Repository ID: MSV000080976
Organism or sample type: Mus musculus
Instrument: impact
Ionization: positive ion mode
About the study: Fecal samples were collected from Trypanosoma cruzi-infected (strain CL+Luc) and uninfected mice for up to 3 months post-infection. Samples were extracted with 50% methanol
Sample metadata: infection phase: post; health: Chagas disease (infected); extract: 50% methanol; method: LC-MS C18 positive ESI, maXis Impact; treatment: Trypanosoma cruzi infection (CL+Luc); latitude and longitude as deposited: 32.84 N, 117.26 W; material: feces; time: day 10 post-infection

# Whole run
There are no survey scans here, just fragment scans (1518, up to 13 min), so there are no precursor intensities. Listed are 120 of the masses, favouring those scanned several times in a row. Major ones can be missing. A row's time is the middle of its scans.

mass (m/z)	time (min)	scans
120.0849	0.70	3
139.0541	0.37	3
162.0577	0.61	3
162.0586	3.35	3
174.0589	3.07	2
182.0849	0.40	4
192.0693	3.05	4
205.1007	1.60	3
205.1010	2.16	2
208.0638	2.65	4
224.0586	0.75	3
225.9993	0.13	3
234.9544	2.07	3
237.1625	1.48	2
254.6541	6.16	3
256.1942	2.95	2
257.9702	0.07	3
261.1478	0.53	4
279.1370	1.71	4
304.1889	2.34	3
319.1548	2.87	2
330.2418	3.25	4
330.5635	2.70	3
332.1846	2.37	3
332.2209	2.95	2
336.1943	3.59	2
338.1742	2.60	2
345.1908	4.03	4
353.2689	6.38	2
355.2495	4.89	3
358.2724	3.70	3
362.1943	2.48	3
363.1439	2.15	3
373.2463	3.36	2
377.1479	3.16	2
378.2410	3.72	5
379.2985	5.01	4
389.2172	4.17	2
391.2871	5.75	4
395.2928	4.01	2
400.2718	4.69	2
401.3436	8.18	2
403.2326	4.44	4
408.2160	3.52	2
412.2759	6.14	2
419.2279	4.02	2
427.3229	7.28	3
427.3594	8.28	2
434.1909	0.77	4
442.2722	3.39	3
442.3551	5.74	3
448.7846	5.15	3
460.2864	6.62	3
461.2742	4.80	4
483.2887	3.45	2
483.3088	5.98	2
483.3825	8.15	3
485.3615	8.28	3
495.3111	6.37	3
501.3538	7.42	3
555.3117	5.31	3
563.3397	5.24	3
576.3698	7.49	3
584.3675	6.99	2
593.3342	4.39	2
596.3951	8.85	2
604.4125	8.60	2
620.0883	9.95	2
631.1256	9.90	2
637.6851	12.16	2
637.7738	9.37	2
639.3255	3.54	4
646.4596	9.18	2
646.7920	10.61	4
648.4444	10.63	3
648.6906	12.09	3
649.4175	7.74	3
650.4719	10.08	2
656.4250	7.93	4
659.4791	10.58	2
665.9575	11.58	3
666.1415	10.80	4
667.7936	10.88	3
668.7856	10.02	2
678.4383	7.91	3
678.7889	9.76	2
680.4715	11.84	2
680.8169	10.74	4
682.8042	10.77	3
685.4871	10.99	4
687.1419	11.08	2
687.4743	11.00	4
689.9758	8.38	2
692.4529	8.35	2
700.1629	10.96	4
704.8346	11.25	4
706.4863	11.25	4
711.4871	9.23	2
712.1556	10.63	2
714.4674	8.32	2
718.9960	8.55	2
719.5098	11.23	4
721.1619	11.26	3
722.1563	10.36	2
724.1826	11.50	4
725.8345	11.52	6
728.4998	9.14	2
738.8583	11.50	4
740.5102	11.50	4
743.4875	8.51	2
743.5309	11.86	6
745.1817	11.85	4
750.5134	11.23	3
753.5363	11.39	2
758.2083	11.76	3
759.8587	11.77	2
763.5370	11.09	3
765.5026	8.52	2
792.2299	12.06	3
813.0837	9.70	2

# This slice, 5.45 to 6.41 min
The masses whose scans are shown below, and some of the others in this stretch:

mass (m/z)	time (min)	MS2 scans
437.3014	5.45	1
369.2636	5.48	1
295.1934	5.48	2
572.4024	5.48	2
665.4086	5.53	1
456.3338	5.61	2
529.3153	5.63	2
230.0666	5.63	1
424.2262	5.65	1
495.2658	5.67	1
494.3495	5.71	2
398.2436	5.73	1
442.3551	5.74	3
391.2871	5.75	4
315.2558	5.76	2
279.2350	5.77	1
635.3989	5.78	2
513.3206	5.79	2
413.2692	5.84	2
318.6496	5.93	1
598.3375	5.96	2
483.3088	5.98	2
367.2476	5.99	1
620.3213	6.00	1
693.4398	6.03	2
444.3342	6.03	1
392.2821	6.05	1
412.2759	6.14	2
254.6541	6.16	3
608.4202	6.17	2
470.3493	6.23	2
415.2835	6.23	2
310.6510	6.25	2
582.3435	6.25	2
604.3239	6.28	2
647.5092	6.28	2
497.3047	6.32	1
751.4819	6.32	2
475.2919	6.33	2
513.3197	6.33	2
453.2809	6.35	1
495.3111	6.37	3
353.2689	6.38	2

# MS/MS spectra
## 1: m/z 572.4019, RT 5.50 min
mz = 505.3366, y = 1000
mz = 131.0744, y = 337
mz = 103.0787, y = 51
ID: Ion formula C27H58NO11+; adduct and structure open. This scan alone may not settle the call. Confidence 0.92.
Peak formulas, by exact mass: 505.3366 C26H49O9+

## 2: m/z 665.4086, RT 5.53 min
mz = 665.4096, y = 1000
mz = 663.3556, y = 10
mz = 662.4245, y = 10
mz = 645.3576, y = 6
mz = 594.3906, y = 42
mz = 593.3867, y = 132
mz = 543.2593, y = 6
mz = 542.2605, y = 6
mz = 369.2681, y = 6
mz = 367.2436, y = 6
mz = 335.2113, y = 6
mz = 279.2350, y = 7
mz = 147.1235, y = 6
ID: Tentative formulas, best first: C40H57O8+, score 0.21.

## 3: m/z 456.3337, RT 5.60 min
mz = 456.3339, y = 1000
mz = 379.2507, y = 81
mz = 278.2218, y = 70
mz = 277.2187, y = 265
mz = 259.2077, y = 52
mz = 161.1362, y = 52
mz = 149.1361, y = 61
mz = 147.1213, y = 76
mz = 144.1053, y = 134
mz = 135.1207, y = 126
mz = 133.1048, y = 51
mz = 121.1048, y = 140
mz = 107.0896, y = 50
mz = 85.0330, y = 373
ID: Tentative composition C25H46NO6+.

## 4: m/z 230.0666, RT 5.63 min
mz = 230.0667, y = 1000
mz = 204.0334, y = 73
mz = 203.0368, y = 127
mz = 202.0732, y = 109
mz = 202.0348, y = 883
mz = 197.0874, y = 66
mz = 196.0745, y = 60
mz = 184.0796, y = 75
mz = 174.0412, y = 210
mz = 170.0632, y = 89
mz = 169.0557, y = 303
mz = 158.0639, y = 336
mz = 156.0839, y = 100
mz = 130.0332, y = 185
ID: Tentative composition C13H12NOS+. This scan alone may not settle the call.

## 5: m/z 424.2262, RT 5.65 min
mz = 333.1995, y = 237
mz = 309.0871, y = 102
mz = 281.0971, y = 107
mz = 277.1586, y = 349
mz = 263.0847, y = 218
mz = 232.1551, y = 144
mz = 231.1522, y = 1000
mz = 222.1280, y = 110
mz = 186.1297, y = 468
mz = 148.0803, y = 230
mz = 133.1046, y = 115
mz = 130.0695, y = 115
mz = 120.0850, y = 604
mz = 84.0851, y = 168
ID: C24H30N3O4+; most likely C24H29N3O4 as [M+H]+. No structure assigned. This scan alone may not settle the call. Confidence 0.70.
Peak formulas, by exact mass: 333.1995 C22H25N2O+ (loss of C2H5NO3); 309.0871 C17H13N2O4+; 281.0971 C21H13O+; 231.1522 C14H19N2O+; 222.1280 C16H16N+; 186.1297 C13H16N+

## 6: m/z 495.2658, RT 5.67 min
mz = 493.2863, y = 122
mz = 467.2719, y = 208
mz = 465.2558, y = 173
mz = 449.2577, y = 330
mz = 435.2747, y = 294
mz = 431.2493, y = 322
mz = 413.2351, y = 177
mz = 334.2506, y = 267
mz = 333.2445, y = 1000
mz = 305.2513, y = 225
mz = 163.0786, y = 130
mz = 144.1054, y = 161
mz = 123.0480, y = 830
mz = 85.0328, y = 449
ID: Losses from the precursor: CO to 467.2719, CH2O to 465.2558, CH2O2 to 449.2577, CH2O2 + H2O to 431.2493.

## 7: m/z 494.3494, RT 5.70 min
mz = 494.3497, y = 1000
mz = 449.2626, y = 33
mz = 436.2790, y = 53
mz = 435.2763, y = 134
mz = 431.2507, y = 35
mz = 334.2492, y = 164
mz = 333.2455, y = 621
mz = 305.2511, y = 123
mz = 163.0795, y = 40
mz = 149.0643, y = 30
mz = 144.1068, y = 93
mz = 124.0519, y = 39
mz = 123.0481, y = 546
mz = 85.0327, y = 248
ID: Tentative composition C28H48NO6+. This scan alone may not settle the call.

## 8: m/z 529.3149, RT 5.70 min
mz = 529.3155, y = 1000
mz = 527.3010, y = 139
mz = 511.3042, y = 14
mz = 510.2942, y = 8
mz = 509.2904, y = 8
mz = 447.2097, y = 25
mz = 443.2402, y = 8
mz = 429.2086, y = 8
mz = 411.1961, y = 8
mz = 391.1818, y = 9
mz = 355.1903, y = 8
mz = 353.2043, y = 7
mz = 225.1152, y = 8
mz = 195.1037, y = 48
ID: Tentative composition C29H46NaO7+. This scan alone may not settle the call.

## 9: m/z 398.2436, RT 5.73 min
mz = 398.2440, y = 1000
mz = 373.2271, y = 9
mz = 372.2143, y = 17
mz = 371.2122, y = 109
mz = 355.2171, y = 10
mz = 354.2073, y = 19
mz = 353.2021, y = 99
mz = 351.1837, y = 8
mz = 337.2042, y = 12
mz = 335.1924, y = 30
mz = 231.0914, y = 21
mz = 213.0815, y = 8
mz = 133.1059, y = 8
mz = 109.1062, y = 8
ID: Tentative composition C21H33N3NaO3+. Another ion of the same compound would help confirm this.

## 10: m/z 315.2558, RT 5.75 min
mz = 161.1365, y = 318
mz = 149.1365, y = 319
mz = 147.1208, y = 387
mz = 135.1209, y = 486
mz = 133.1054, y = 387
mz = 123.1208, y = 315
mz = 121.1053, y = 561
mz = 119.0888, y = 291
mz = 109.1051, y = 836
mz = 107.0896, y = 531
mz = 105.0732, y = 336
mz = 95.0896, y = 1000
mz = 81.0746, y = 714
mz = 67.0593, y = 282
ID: C18H35O4+; most likely C18H34O4 as [M+H]+. No structure assigned. Much of the strong signal is not assigned to this ion.

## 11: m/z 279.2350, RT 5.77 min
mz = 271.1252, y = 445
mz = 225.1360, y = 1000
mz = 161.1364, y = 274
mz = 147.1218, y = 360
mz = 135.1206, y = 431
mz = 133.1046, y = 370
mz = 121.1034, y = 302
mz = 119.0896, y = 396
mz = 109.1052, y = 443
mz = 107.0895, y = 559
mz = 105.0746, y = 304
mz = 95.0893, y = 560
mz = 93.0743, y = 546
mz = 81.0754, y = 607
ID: Elutes with scan 10, and together they fit one molecule, C18H34O4, as [M+H]+ there and [M+H-2H2O]+ here. That would make the ion C18H31O2+.

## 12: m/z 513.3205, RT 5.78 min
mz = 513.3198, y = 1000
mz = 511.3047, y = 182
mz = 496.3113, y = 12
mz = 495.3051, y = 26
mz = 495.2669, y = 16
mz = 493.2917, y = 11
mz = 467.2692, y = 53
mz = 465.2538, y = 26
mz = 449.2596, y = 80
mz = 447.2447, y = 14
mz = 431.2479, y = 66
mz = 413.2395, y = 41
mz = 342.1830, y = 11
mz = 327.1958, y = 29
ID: Tentative composition C29H46NaO6+. This scan alone may not settle the call.

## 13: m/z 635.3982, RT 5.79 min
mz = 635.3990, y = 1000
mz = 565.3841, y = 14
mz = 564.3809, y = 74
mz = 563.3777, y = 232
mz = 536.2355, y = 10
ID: C30H60NaO12+; most likely C30H60O12 as [M+Na]+. No structure assigned. Another ion of the same compound would help confirm this. Confidence 0.76.

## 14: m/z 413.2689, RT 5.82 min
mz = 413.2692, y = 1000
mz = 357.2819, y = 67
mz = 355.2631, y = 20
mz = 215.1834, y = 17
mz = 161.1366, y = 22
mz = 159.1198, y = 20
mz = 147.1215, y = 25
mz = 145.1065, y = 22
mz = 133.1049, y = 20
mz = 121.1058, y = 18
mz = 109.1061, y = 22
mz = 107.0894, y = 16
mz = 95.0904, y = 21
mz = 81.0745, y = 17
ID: Ion formula C24H38NaO4+; adduct and structure open. This scan alone may not settle the call.

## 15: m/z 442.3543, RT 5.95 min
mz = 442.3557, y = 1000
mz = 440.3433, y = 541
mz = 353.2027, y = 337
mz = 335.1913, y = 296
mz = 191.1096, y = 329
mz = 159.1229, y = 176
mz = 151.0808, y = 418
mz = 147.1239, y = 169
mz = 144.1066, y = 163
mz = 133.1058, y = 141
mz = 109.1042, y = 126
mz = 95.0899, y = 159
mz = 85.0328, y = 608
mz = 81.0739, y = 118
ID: Tentative composition C25H48NO5+. This scan alone may not settle the call. Much of the strong signal is not assigned to this ion.

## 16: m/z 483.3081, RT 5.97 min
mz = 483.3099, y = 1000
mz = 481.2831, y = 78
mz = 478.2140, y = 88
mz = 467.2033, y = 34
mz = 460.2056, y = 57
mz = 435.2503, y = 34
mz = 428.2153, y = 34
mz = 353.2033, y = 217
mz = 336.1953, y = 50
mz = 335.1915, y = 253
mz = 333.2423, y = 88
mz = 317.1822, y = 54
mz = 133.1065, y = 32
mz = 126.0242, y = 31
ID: Unassigned.

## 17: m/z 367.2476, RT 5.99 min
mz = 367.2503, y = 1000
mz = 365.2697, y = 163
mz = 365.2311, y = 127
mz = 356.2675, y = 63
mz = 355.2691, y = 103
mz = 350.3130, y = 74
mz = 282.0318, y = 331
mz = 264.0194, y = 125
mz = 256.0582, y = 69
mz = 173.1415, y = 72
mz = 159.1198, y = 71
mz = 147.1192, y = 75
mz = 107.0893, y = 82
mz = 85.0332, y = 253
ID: Tentative composition C21H35O5+. This scan alone may not settle the call.

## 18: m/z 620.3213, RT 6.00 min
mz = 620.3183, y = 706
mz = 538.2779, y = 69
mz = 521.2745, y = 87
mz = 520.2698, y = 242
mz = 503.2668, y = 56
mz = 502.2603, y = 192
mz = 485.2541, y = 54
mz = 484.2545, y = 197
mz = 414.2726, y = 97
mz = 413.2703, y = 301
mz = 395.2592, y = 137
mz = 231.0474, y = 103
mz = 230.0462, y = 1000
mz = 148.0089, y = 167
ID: Tentative formulas, best first: C29H51NO11P+, score 0.17.

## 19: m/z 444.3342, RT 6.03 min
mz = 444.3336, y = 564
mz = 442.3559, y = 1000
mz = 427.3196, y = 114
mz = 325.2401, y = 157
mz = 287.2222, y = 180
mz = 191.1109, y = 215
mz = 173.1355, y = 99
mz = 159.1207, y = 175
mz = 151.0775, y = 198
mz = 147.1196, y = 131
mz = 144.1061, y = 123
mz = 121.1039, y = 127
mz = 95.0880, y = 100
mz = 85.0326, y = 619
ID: Tentative composition C24H46NO6+. Much of the strong signal is not assigned to this ion.

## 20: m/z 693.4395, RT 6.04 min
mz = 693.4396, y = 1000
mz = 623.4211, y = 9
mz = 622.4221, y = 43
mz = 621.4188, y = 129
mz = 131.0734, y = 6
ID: C33H66NaO13+; most likely C33H66O13 as [M+Na]+. No structure assigned. Another ion of the same compound would help confirm this. Confidence 0.70.

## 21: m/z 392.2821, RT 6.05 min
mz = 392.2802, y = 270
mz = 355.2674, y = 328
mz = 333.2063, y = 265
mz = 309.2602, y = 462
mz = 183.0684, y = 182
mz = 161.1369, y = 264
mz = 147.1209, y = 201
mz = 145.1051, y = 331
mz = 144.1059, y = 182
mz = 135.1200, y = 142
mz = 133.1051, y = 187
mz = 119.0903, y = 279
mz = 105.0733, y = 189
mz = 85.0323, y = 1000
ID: Tentative composition C23H38NO4+. Much of the strong signal is not assigned to this ion.

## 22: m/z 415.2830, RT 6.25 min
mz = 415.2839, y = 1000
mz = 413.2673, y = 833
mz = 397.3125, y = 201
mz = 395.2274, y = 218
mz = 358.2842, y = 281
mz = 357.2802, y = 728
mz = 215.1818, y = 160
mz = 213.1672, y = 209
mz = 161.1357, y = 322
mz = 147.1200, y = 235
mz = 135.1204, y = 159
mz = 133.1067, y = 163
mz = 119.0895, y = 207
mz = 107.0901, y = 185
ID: Ion formula C24H40NaO4+; adduct and structure open. This scan alone may not settle the call.

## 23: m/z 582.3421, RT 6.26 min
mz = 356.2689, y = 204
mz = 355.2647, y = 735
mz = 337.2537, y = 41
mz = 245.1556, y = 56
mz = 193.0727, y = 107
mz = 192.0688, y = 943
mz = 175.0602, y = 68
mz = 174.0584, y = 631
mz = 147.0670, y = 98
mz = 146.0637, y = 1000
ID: Ion formula C34H48NO7+; adduct and structure open. This scan alone may not settle the call. Much of the strong signal is not assigned to this ion.

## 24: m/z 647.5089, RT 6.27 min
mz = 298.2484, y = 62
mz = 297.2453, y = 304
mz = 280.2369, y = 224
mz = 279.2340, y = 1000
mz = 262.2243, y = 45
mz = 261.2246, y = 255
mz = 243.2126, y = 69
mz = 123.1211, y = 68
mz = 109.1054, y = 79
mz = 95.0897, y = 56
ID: Tentative composition C36H71O9+. Confidence 0.57.
Peak formulas, by exact mass: 297.2453 C18H33O3+; 279.2340 C18H31O2+; 261.2246 C18H29O+; 243.2126 C18H27+

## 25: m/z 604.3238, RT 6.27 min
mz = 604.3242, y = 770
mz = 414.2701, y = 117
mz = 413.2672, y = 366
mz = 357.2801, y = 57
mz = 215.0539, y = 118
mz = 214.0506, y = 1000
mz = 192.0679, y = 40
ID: Tentative composition C34H47NNaO7+. Confidence 0.64.
Chance of each structure for C34H47NO7 [M+Na]+: CC(CCC(=O)O)C1CCC2C3C(O)CC4CC(OC(=O)CC5C(=O)Nc6ccccc65)CCC4(C)C3CC(O)C12C (in silico) 23%; other 77%
Peak formulas, by exact mass: 604.3242 C34H47NNaO7+ precursor; 192.0679 C10H10NO3+

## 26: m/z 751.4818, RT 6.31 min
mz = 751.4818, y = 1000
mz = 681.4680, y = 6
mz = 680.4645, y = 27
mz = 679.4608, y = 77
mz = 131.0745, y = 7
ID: Tentative composition C36H72NaO14+. Another ion of the same compound would help confirm this. Confidence 0.76.

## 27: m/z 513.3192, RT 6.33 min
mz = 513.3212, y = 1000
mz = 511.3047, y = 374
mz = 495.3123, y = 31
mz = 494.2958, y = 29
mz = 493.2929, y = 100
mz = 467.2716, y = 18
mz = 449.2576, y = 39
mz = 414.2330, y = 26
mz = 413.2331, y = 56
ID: Tentative formulas, best first: C30H45N2O3S+, score 0.23.

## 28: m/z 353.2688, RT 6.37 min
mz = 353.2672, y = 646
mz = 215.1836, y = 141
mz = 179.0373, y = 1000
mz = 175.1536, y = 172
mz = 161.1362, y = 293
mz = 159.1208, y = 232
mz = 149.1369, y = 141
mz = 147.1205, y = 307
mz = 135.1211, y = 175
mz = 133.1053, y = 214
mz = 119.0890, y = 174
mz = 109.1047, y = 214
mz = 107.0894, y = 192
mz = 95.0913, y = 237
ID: Tentative composition C21H37O4+. This scan alone may not settle the call. Much of the strong signal is not assigned to this ion.

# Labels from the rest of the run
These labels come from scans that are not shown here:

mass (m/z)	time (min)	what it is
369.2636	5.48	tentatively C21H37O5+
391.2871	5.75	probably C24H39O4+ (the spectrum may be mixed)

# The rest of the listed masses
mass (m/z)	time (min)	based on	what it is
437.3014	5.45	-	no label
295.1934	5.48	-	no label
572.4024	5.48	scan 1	probably C27H58NO11+
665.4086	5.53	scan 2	no label
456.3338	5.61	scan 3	tentatively C25H46NO6+
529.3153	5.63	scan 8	tentatively C29H46NaO7+
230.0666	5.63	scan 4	tentatively C13H12NOS+
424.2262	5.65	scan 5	probably C24H29N3O4 [M+H]+
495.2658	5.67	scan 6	no label
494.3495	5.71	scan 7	tentatively C28H48NO6+
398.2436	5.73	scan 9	tentatively C21H33N3NaO3+
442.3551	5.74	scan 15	tentatively C25H48NO5+ (the spectrum may be mixed)
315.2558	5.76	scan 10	probably C18H34O4 [M+H]+ (the spectrum may be mixed)
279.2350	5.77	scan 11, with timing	probably [M+H-2H2O]+ of the molecule that gives 315.2558 (C18H34O4)
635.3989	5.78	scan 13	probably C30H60O12 [M+Na]+
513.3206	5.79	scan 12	tentatively C29H46NaO6+
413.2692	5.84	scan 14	probably C24H38NaO4+
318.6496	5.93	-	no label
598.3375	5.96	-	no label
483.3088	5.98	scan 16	no label
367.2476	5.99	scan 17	tentatively C21H35O5+
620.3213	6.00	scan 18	no label
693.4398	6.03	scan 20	probably C33H66O13 [M+Na]+
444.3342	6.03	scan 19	tentatively C24H46NO6+ (the spectrum may be mixed)
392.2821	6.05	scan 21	tentatively C23H38NO4+ (the spectrum may be mixed)
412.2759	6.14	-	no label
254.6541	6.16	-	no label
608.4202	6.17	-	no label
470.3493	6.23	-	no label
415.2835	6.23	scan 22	probably C24H40NaO4+
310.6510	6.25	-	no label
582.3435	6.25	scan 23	probably C34H48NO7+ (the spectrum may be mixed)
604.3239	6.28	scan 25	tentatively C34H47NNaO7+
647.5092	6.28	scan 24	tentatively C36H71O9+
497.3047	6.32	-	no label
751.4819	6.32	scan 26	tentatively C36H72NaO14+
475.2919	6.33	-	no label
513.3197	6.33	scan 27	no label
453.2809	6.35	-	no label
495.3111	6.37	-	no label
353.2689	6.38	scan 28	tentatively C21H37O4+ (the spectrum may be mixed)

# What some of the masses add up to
- At 5.76 min, 2 masses probably come from one molecule, C18H34O4: 315.2558 [M+H]+ and 279.2350 [M+H-2H2O]+.